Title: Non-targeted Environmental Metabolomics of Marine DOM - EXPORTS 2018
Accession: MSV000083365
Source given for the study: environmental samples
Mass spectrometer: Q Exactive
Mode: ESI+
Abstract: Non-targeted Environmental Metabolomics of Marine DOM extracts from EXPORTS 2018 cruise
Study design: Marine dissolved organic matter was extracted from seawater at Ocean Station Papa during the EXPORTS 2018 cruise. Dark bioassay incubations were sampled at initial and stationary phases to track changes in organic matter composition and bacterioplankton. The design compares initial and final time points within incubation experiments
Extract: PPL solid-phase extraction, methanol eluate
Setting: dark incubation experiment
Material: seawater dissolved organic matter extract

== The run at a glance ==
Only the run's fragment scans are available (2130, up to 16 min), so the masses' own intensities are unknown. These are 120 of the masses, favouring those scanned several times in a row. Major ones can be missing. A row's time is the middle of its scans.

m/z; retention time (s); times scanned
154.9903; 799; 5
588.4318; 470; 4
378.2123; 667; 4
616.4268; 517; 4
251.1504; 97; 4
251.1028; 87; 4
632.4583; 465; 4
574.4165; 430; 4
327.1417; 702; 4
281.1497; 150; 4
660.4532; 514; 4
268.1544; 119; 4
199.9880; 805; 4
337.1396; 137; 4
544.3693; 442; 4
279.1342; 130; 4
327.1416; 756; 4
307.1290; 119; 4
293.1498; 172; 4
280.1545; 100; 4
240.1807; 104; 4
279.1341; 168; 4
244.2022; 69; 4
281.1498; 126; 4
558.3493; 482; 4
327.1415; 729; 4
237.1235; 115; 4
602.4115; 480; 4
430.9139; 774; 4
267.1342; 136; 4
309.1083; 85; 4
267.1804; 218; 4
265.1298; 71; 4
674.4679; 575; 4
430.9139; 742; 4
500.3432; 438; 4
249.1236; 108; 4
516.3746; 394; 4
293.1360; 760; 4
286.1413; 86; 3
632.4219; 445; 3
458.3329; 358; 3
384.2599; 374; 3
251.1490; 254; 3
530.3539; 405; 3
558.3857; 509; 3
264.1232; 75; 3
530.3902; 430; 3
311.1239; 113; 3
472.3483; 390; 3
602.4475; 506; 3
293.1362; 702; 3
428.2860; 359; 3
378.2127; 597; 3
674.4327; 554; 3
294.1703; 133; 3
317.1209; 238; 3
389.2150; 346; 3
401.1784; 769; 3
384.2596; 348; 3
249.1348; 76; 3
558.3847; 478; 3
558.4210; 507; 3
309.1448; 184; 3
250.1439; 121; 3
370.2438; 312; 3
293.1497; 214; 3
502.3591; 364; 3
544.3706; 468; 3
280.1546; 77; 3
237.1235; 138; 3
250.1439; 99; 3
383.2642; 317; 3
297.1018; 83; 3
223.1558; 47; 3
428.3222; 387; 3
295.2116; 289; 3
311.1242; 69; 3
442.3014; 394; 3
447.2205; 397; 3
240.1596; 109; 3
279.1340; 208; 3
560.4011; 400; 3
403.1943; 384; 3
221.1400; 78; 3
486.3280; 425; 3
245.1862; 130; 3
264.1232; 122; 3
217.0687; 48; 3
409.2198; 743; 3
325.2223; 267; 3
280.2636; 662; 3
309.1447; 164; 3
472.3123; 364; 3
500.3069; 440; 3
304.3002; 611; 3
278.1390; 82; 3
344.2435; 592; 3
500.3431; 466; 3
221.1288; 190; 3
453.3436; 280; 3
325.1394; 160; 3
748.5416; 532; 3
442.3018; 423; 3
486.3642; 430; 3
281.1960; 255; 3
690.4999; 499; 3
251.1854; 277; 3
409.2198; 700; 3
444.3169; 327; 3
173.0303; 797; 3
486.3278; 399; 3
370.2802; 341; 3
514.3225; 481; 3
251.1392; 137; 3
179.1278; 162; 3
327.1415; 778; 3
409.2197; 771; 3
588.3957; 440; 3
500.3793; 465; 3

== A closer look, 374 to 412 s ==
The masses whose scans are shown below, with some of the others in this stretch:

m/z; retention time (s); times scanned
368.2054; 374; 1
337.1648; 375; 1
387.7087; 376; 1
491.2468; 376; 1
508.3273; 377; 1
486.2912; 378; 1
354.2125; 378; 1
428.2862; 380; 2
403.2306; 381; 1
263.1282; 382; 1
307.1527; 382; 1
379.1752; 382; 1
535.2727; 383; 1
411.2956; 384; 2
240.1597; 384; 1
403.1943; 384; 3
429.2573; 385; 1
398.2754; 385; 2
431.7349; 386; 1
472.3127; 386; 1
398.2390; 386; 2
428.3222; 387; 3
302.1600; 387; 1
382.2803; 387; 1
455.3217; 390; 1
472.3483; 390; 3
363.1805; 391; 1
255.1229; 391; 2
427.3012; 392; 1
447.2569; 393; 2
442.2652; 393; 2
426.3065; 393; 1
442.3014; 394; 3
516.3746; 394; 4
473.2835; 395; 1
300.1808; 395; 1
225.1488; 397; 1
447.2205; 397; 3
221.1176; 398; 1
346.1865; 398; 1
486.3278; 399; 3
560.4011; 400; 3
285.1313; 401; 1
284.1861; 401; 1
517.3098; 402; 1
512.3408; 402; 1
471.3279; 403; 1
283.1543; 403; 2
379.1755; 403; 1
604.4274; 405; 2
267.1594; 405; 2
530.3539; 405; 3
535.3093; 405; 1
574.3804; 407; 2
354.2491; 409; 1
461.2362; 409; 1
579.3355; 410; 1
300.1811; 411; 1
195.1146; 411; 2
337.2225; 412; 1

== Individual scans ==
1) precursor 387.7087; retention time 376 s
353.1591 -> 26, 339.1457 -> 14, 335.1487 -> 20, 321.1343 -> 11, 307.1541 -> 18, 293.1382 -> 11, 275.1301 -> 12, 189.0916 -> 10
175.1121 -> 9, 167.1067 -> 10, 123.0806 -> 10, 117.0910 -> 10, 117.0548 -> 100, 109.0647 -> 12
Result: Low-mass fragments fit 123.0806 C8H11O+, 117.0910 C6H13O2+, 117.0548 C5H9O3+, 109.0647 C7H9O+. Formula: undetermined. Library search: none.

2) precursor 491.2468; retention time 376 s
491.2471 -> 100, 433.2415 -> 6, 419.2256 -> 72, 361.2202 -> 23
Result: C21H40NaO11+; most likely C21H40O11 as [M+Na]+. No structure assigned. Likely class: Carboxylic acids and derivatives. This ion alone may not settle the call.
Peaks: m/z 361.2202 C16H34NaO7+; m/z 419.2256 C18H36NaO9+; m/z 433.2415 C19H38NaO9+; m/z 491.2471 precursor

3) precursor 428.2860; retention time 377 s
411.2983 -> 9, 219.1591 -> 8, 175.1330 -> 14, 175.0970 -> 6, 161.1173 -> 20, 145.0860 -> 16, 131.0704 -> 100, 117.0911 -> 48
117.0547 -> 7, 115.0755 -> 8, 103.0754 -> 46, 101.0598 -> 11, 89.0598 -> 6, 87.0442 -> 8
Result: C19H42NO9+; most likely C19H38O9 as [M+NH4]+. No structure assigned.
Peaks: m/z 87.0442 C4H7O2+; m/z 89.0598 C4H9O2+; m/z 101.0598 C5H9O2+; m/z 103.0754 C5H11O2+; m/z 115.0755 C6H11O2+; m/z 117.0547 C5H9O3+; m/z 117.0911 C6H13O2+; m/z 131.0704 C6H11O3+; m/z 145.0860 C7H13O3+; m/z 161.1173 C8H17O3+; m/z 175.0970 C8H15O4+; m/z 175.1330 C9H19O3+; m/z 219.1591 C11H23O4+
Structure candidates for C19H38O9 [M+NH4]+, most likely first: COC(=O)CCOCCOCCOCCOCCOCCOCCOC(C)C 0.17; CCOCCOCCOCCOCCOCCOCCOCCC(=O)OCC 0.14; not listed 0.69

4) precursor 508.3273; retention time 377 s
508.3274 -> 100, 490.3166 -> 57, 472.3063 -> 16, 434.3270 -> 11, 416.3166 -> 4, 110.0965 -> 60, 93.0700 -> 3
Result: Ion formula C28H46NO7+; adduct and structure open.
Peaks: m/z 93.0700 C7H9+; m/z 110.0965 C7H12N+; m/z 416.3166 C26H42NO3+; m/z 434.3270 C26H44NO4+; m/z 472.3063 C28H42NO5+; m/z 490.3166 C28H44NO6+; m/z 508.3274 precursor

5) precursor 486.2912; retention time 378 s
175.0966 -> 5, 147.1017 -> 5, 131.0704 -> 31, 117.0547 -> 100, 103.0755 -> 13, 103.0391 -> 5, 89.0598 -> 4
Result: Appears at about the same time as scan 2, and together they fit one molecule, C21H40O11, as [M+Na]+ there and [M+NH4]+ here. That would make the ion C21H44NO11+.
Peaks: m/z 89.0598 C4H9O2+; m/z 103.0391 C4H7O3+; m/z 103.0755 C5H11O2+; m/z 117.0547 C5H9O3+; m/z 131.0704 C6H11O3+; m/z 147.1017 C7H15O3+; m/z 175.0966 C8H15O4+
Structure candidates for C21H40O11 [M+NH4]+, most likely first: CCOC(=O)CCOCCOCCOCCOCCOCCOCCOCCC(=O)OC 0.05; COC(=O)COCCOCCOCCOCCOCCOCCOCC(=O)OC(C)(C)C 0.05; not listed 0.90

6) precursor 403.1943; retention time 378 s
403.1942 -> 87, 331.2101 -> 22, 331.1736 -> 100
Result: C17H32NaO9+; most likely C17H32O9 as [M+Na]+. No structure assigned. Likely class: Carboxylic acids and derivatives. This scan alone may not settle the call.
Peaks: m/z 331.1736 C14H28NaO7+; m/z 331.2101 C15H32NaO6+; m/z 403.1942 precursor
Structure candidates for C17H32O9 [M+Na]+, most likely first: C=COCCOCCOCCOCCOCCOCCOCCC(=O)O 0.31; C=CCOCCOCCOCCOCCOCCOCCOCC(=O)O 0.14; not listed 0.55

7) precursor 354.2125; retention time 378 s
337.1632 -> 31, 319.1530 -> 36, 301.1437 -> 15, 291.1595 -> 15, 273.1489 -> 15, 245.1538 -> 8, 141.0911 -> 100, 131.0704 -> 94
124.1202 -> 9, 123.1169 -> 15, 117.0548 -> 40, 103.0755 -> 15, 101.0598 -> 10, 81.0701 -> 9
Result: C15H32NO8+; most likely C15H28O8 as [M+NH4]+. No structure assigned.
Peaks: m/z 81.0701 C6H9+; m/z 101.0598 C5H9O2+; m/z 103.0755 C5H11O2+; m/z 117.0548 C5H9O3+; m/z 123.1169 C9H15+; m/z 131.0704 C6H11O3+; m/z 141.0911 C8H13O2+

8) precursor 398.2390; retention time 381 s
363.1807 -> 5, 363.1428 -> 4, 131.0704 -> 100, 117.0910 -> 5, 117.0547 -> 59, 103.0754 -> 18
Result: Comes out with scan 6, and the two masses fit one molecule, C17H32O9, as [M+Na]+ there and [M+NH4]+ here. The ion is then C17H36NO9+.
Peaks: m/z 103.0754 C5H11O2+; m/z 117.0547 C5H9O3+; m/z 117.0910 C6H13O2+; m/z 131.0704 C6H11O3+

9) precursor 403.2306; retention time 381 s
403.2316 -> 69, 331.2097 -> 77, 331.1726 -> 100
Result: Ion formula probably C18H36NaO8+.
Peaks: m/z 331.1726 C14H28NaO7+; m/z 331.2097 C15H32NaO6+; m/z 403.2316 precursor
Structure candidates for C18H36O8 [M+Na]+, most likely first: CC(O)COC(C)COC(C)COC(C)COC(C)COCCC(=O)O 0.13; CCC(C)COCCOCCOCCOCCOCCOCCC(=O)O 0.09; CC(O)COC(C)COC(C)COC(C)COC(C)COC(C)C(=O)O (in silico) 0.08; not listed 0.70

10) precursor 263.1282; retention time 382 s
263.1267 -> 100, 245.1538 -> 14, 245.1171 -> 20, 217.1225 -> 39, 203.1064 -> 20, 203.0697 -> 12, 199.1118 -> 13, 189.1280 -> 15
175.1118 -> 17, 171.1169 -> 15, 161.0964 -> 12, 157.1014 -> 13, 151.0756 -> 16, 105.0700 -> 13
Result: Level 3: C15H18O4 | [M+H]+ | O1C(=O)C(C)C2CCC3(C)C=CC(=O)C(CO)=C3C12 or isomer Alternative with the same formula: 9-(hydroxymethyl)-3,6-dimethyl-3,3a,4,5,9a,9b-hexahydroazuleno[4,5-b]furan-2,7-dione (CC1=C2C(=O)C=C(CO)C2C2OC(=O)C(C)C2CC1).
Peaks: m/z 105.0700 C8H9+; m/z 157.1014 C12H13+; m/z 161.0964 C11H13O+; m/z 171.1169 C13H15+; m/z 175.1118 C12H15O+; m/z 189.1280 C13H17O+; m/z 199.1118 C14H15O+; m/z 203.1064 C13H15O2+; m/z 217.1225 C14H17O2+; m/z 245.1171 C15H17O3+; m/z 263.1267 precursor

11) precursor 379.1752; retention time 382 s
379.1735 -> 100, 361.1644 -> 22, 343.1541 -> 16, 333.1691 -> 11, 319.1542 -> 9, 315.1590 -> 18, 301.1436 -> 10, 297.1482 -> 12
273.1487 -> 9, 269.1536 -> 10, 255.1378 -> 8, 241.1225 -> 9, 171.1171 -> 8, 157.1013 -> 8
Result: C20H27O7+; most likely C20H26O7 as [M+H]+. No structure assigned.
Peaks: m/z 157.1013 C12H13+; m/z 171.1171 C13H15+; m/z 241.1225 C16H17O2+; m/z 255.1378 C17H19O2+; m/z 269.1536 C18H21O2+; m/z 273.1487 C17H21O3+; m/z 297.1482 C19H21O3+; m/z 301.1436 C18H21O4+; m/z 315.1590 C19H23O4+; m/z 319.1542 C18H23O5+; m/z 333.1691 C19H25O5+; m/z 343.1541 C20H23O5+; m/z 361.1644 C20H25O6+; m/z 379.1735 precursor

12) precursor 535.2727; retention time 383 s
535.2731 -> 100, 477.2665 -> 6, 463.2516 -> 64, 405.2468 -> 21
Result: C23H44NaO12+; most likely C23H44O12 as [M+Na]+. No structure assigned. This ion alone may not settle the call.
Peaks: m/z 405.2468 C18H38NaO8+; m/z 463.2516 C20H40NaO10+; m/z 477.2665 C21H42NaO10+; m/z 535.2731 precursor

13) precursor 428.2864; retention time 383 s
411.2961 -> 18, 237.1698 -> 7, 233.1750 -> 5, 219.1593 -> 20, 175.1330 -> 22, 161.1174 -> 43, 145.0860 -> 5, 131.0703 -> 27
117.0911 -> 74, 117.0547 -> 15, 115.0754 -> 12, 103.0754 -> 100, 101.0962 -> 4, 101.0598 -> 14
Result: Ion formula probably C19H42NO9+.
Peaks: m/z 101.0598 C5H9O2+; m/z 101.0962 C6H13O+; m/z 103.0754 C5H11O2+; m/z 115.0754 C6H11O2+; m/z 117.0547 C5H9O3+; m/z 117.0911 C6H13O2+; m/z 131.0703 C6H11O3+; m/z 145.0860 C7H13O3+; m/z 161.1174 C8H17O3+; m/z 175.1330 C9H19O3+; m/z 219.1593 C11H23O4+; m/z 233.1750 C12H25O4+; m/z 237.1698 C11H25O5+

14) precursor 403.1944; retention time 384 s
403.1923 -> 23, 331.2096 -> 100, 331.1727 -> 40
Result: C17H32NaO9+; most likely C17H32O9 as [M+Na]+. No structure assigned. Likely class: Carboxylic acids and derivatives.
Peaks: m/z 331.1727 C14H28NaO7+; m/z 331.2096 C15H32NaO6+; m/z 403.1923 precursor
Structure candidates for C17H32O9 [M+Na]+, most likely first: C=COCCOCCOCCOCCOCCOCCOCCC(=O)O 0.43; C=CCOCCOCCOCCOCCOCCOCCOCC(=O)O 0.20; not listed 0.37

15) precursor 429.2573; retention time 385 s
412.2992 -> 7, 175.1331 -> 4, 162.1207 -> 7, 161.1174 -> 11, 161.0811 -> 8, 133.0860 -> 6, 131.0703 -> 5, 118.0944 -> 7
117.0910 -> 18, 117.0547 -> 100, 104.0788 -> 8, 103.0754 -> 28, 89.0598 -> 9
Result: Low-mass fragments fit 161.1174 C8H17O3+, 161.0811 C7H13O4+, 133.0860 C6H13O3+, 131.0703 C6H11O3+, 117.0910 C6H13O2+, 117.0547 C5H9O3+, 103.0754 C5H11O2+, 89.0598 C4H9O2+. Formula: undetermined. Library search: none.

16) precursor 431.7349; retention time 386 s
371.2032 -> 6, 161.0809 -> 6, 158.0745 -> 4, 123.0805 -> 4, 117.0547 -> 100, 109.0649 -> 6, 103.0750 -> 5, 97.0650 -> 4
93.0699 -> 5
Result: Low-mass fragments fit 161.0809 C7H13O4+, 117.0547 C5H9O3+, 109.0649 C7H9O+, 103.0750 C5H11O2+. Formula: undetermined. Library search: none.

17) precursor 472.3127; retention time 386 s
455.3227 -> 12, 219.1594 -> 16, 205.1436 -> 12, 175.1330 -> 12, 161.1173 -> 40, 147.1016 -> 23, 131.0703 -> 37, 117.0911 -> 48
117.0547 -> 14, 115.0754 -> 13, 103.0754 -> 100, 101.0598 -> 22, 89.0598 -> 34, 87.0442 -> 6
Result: Low-mass fragments fit 161.1173 C8H17O3+, 147.1016 C7H15O3+, 131.0703 C6H11O3+, 117.0911 C6H13O2+, 117.0547 C5H9O3+, 115.0754 C6H11O2+, 103.0754 C5H11O2+, 101.0598 C5H9O2+, 89.0598 C4H9O2+, 87.0442 C4H7O2+. Often a marker: 89.0598 (polyethylene glycol unit); isomers are possible. Tentative formulas, best first: C21H46NO10+, score 0.09. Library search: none.

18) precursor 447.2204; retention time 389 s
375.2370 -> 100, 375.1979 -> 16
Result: C19H36NaO10+; most likely C19H36O10 as [M+Na]+. No structure assigned. This ion alone may not settle the call.
Peaks: m/z 375.1979 C16H32NaO8+

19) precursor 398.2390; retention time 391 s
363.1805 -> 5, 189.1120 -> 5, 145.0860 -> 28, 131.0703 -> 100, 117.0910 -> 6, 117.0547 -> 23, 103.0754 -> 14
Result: This mass peaks at the same time as that of scan 6, and the two masses fit one molecule, C17H32O9, as [M+Na]+ there and [M+NH4]+ here. The ion is then C17H36NO9+.
Peaks: m/z 103.0754 C5H11O2+; m/z 117.0547 C5H9O3+; m/z 117.0910 C6H13O2+; m/z 131.0703 C6H11O3+; m/z 145.0860 C7H13O3+; m/z 189.1120 C9H17O4+

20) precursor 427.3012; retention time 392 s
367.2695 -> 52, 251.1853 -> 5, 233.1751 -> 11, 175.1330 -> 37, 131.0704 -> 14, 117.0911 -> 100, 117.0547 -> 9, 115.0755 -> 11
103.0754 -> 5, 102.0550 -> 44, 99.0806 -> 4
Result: Low-mass fragments fit 131.0704 C6H11O3+, 117.0911 C6H13O2+, 117.0547 C5H9O3+, 115.0755 C6H11O2+, 102.0550 C4H8NO2+. Tentative formulas, best first: C19H43N2O8+, score 0.15. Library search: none.

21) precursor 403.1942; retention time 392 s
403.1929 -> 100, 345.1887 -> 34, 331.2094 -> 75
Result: Ion formula probably C17H32NaO9+. This ion alone may not settle the call.
Peaks: m/z 331.2094 C15H32NaO6+; m/z 345.1887 C15H30NaO7+; m/z 403.1929 precursor

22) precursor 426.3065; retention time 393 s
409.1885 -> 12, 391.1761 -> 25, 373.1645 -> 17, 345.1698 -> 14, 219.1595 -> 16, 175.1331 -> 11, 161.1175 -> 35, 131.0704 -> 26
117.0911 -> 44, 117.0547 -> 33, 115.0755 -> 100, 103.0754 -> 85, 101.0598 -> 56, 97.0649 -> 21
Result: C20H44NO8+; most likely C20H40O8 as [M+NH4]+. No structure assigned.
Peaks: m/z 97.0649 C6H9O+; m/z 101.0598 C5H9O2+; m/z 103.0754 C5H11O2+; m/z 115.0755 C6H11O2+; m/z 117.0547 C5H9O3+; m/z 117.0911 C6H13O2+; m/z 131.0704 C6H11O3+; m/z 161.1175 C8H17O3+; m/z 175.1331 C9H19O3+; m/z 219.1595 C11H23O4+

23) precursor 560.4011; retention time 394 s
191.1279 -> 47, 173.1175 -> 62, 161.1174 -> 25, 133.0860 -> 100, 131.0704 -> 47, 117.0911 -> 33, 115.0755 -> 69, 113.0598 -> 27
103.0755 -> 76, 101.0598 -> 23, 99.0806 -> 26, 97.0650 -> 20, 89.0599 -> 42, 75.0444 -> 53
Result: Ion formula probably C26H58NO11+.
Peaks: m/z 75.0444 C3H7O2+; m/z 89.0599 C4H9O2+; m/z 97.0650 C6H9O+; m/z 99.0806 C6H11O+; m/z 101.0598 C5H9O2+; m/z 103.0755 C5H11O2+; m/z 113.0598 C6H9O2+; m/z 115.0755 C6H11O2+; m/z 117.0911 C6H13O2+; m/z 131.0704 C6H11O3+; m/z 133.0860 C6H13O3+; m/z 161.1174 C8H17O3+; m/z 173.1175 C9H17O3+; m/z 191.1279 C9H19O4+

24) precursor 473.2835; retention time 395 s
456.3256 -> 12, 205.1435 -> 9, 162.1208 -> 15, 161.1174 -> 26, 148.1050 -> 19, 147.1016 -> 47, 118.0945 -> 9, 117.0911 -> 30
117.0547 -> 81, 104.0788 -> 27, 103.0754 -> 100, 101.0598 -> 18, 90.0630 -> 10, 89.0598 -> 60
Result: Low-mass fragments fit 161.1174 C8H17O3+, 147.1016 C7H15O3+, 117.0911 C6H13O2+, 117.0547 C5H9O3+, 103.0754 C5H11O2+, 101.0598 C5H9O2+, 89.0598 C4H9O2+. Often a marker: 89.0598 (polyethylene glycol unit); isomers are possible. Formula: undetermined. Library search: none.

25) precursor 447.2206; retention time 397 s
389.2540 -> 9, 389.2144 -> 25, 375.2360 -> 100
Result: C19H36NaO10+; most likely C19H36O10 as [M+Na]+. No structure assigned. This ion alone may not settle the call.
Peaks: m/z 375.2360 C17H36NaO7+; m/z 389.2144 C17H34NaO8+

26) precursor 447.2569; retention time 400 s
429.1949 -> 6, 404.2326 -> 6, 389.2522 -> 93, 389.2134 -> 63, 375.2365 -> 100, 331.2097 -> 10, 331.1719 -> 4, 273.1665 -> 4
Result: Tentative formulas, best first: C26H39O4S+, score 0.23. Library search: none.

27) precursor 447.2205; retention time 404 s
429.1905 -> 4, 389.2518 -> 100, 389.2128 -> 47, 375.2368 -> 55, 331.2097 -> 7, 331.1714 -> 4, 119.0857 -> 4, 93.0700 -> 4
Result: Ion formula probably C19H36NaO10+. This ion alone may not settle the call.

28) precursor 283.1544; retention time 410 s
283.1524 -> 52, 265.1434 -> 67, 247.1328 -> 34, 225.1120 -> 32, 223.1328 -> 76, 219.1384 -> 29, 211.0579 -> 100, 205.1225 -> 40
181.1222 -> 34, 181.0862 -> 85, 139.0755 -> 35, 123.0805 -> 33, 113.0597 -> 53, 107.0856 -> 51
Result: C15H23O5+; most likely C15H22O5 as [M+H]+. No structure assigned.
Peaks: m/z 107.0856 C8H11+; m/z 113.0597 C6H9O2+; m/z 123.0805 C8H11O+; m/z 139.0755 C8H11O2+; m/z 181.0862 C10H13O3+; m/z 181.1222 C11H17O2+; m/z 205.1225 C13H17O2+; m/z 219.1384 C14H19O2+; m/z 223.1328 C13H19O3+; m/z 225.1120 C12H17O4+; m/z 247.1328 C15H19O3+; m/z 265.1434 C15H21O4+; m/z 283.1524 precursor

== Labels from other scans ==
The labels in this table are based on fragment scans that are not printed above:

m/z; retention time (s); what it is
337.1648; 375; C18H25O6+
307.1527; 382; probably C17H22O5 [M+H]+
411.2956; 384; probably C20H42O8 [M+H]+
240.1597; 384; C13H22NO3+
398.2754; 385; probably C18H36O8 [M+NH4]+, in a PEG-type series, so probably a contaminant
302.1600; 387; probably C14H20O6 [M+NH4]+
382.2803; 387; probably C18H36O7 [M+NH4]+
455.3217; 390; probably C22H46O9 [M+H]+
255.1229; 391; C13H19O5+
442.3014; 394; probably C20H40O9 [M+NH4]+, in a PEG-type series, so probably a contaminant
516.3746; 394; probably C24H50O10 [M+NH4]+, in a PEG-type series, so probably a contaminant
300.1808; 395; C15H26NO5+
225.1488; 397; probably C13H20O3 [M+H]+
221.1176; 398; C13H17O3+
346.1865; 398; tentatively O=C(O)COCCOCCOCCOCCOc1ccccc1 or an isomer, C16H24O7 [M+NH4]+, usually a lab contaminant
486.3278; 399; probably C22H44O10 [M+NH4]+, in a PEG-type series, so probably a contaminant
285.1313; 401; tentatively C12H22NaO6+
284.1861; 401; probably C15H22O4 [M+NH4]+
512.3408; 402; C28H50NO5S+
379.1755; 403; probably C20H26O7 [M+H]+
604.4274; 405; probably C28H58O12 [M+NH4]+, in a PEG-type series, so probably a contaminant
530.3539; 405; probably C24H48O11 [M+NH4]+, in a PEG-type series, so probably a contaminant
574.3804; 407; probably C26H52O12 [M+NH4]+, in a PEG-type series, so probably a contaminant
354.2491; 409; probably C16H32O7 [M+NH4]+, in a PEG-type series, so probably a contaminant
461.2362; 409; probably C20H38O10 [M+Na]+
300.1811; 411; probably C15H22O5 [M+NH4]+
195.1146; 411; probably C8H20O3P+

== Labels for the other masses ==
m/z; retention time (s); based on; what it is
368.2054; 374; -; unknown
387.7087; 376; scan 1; unknown
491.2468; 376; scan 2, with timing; probably [M+Na]+ of the molecule that gives 486.2912 (C21H40O11)
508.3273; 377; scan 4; C28H46NO7+
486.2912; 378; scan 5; probably C21H40O11 [M+NH4]+
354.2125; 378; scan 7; probably C15H28O8 [M+NH4]+
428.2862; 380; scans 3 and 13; probably C19H38O9 [M+NH4]+, in a PEG-type series, so probably a contaminant
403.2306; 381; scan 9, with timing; probably [M+Na]+ of the molecule that gives 398.2754 (C18H36O8), in a PEG-type series, so probably a contaminant
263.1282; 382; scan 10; tentatively CC1C(=O)OC2C3=C(CO)C(=O)C=CC3(C)CCC12 or an isomer, C15H18O4 [M+H]+
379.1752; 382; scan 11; probably C20H26O7 [M+H]+
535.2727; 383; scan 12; probably C23H44O12 [M+Na]+
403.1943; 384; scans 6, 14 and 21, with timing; probably [M+Na]+ of the molecule that gives 398.2390 (C17H32O9)
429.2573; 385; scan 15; unknown
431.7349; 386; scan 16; unknown
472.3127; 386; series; probably an ethoxylated polymer, in a series 44.026 Da apart in neutral mass
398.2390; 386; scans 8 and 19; probably C17H32O9 [M+NH4]+
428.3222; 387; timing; probably [M+NH4]+ of the molecule that gives 411.2956 (C20H42O8)
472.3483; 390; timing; probably [M+NH4]+ of the molecule that gives 455.3217 (C22H46O9)
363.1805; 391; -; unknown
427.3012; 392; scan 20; unknown
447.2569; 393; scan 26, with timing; probably [M+Na]+ of the molecule that gives 442.3014 (C20H40O9), in a PEG-type series, so probably a contaminant
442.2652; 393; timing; probably [M+NH4]+ of the molecule that gives 447.2205 (C19H36O10)
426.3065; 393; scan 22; probably C20H40O8 [M+NH4]+
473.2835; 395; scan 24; unknown
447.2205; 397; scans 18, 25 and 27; probably C19H36O10 [M+Na]+
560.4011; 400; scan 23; tentatively C26H58NO11+, in a PEG-type series, so probably a contaminant
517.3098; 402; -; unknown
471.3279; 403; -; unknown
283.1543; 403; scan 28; probably C15H22O5 [M+H]+
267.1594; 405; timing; probably [M+H]+ of the molecule that gives 284.1861 (C15H22O4)
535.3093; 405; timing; probably [M+Na]+ of the molecule that gives 530.3539 (C24H48O11), in a PEG-type series, so probably a contaminant
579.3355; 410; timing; probably [M+Na]+ of the molecule that gives 574.3804 (C26H52O12), in a PEG-type series, so probably a contaminant
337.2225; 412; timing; probably [M+H]+ of the molecule that gives 354.2491 (C16H32O7), in a PEG-type series, so probably a contaminant

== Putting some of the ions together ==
- At 378 s, 2 masses probably come from one molecule, C21H40O11: 486.2912 [M+NH4]+ and 491.2468 [M+Na]+.
- At 384 s, 2 masses probably come from one molecule, C20H42O8: 411.2956 [M+H]+ and 428.3222 [M+NH4]+.
- At 385 s, 2 masses probably come from one molecule, C18H36O8, in a PEG-type series, so probably a contaminant: 398.2754 [M+NH4]+ and 403.2306 [M+Na]+.
- At 386 s, 2 masses probably come from one molecule, C17H32O9: 398.2390 [M+NH4]+ and 403.1943 [M+Na]+.
- At 390 s, 2 masses probably come from one molecule, C22H46O9: 455.3217 [M+H]+ and 472.3483 [M+NH4]+.
- At 394 s, 2 masses probably come from one molecule, C20H40O9, in a PEG-type series, so probably a contaminant: 442.3014 [M+NH4]+ and 447.2569 [M+Na]+.
- At 397 s, 2 masses probably come from one molecule, C19H36O10: 447.2205 [M+Na]+ and 442.2652 [M+NH4]+.
- At 401 s, 2 masses probably come from one molecule, C15H22O4: 284.1861 [M+NH4]+ and 267.1594 [M+H]+.
- At 405 s, 2 masses probably come from one molecule, C24H48O11, in a PEG-type series, so probably a contaminant: 530.3539 [M+NH4]+ and 535.3093 [M+Na]+.
- At 407 s, 2 masses probably come from one molecule, C26H52O12, in a PEG-type series, so probably a contaminant: 574.3804 [M+NH4]+ and 579.3355 [M+Na]+.
- At 409 s, 2 masses probably come from one molecule, C16H32O7, in a PEG-type series, so probably a contaminant: 354.2491 [M+NH4]+ and 337.2225 [M+H]+.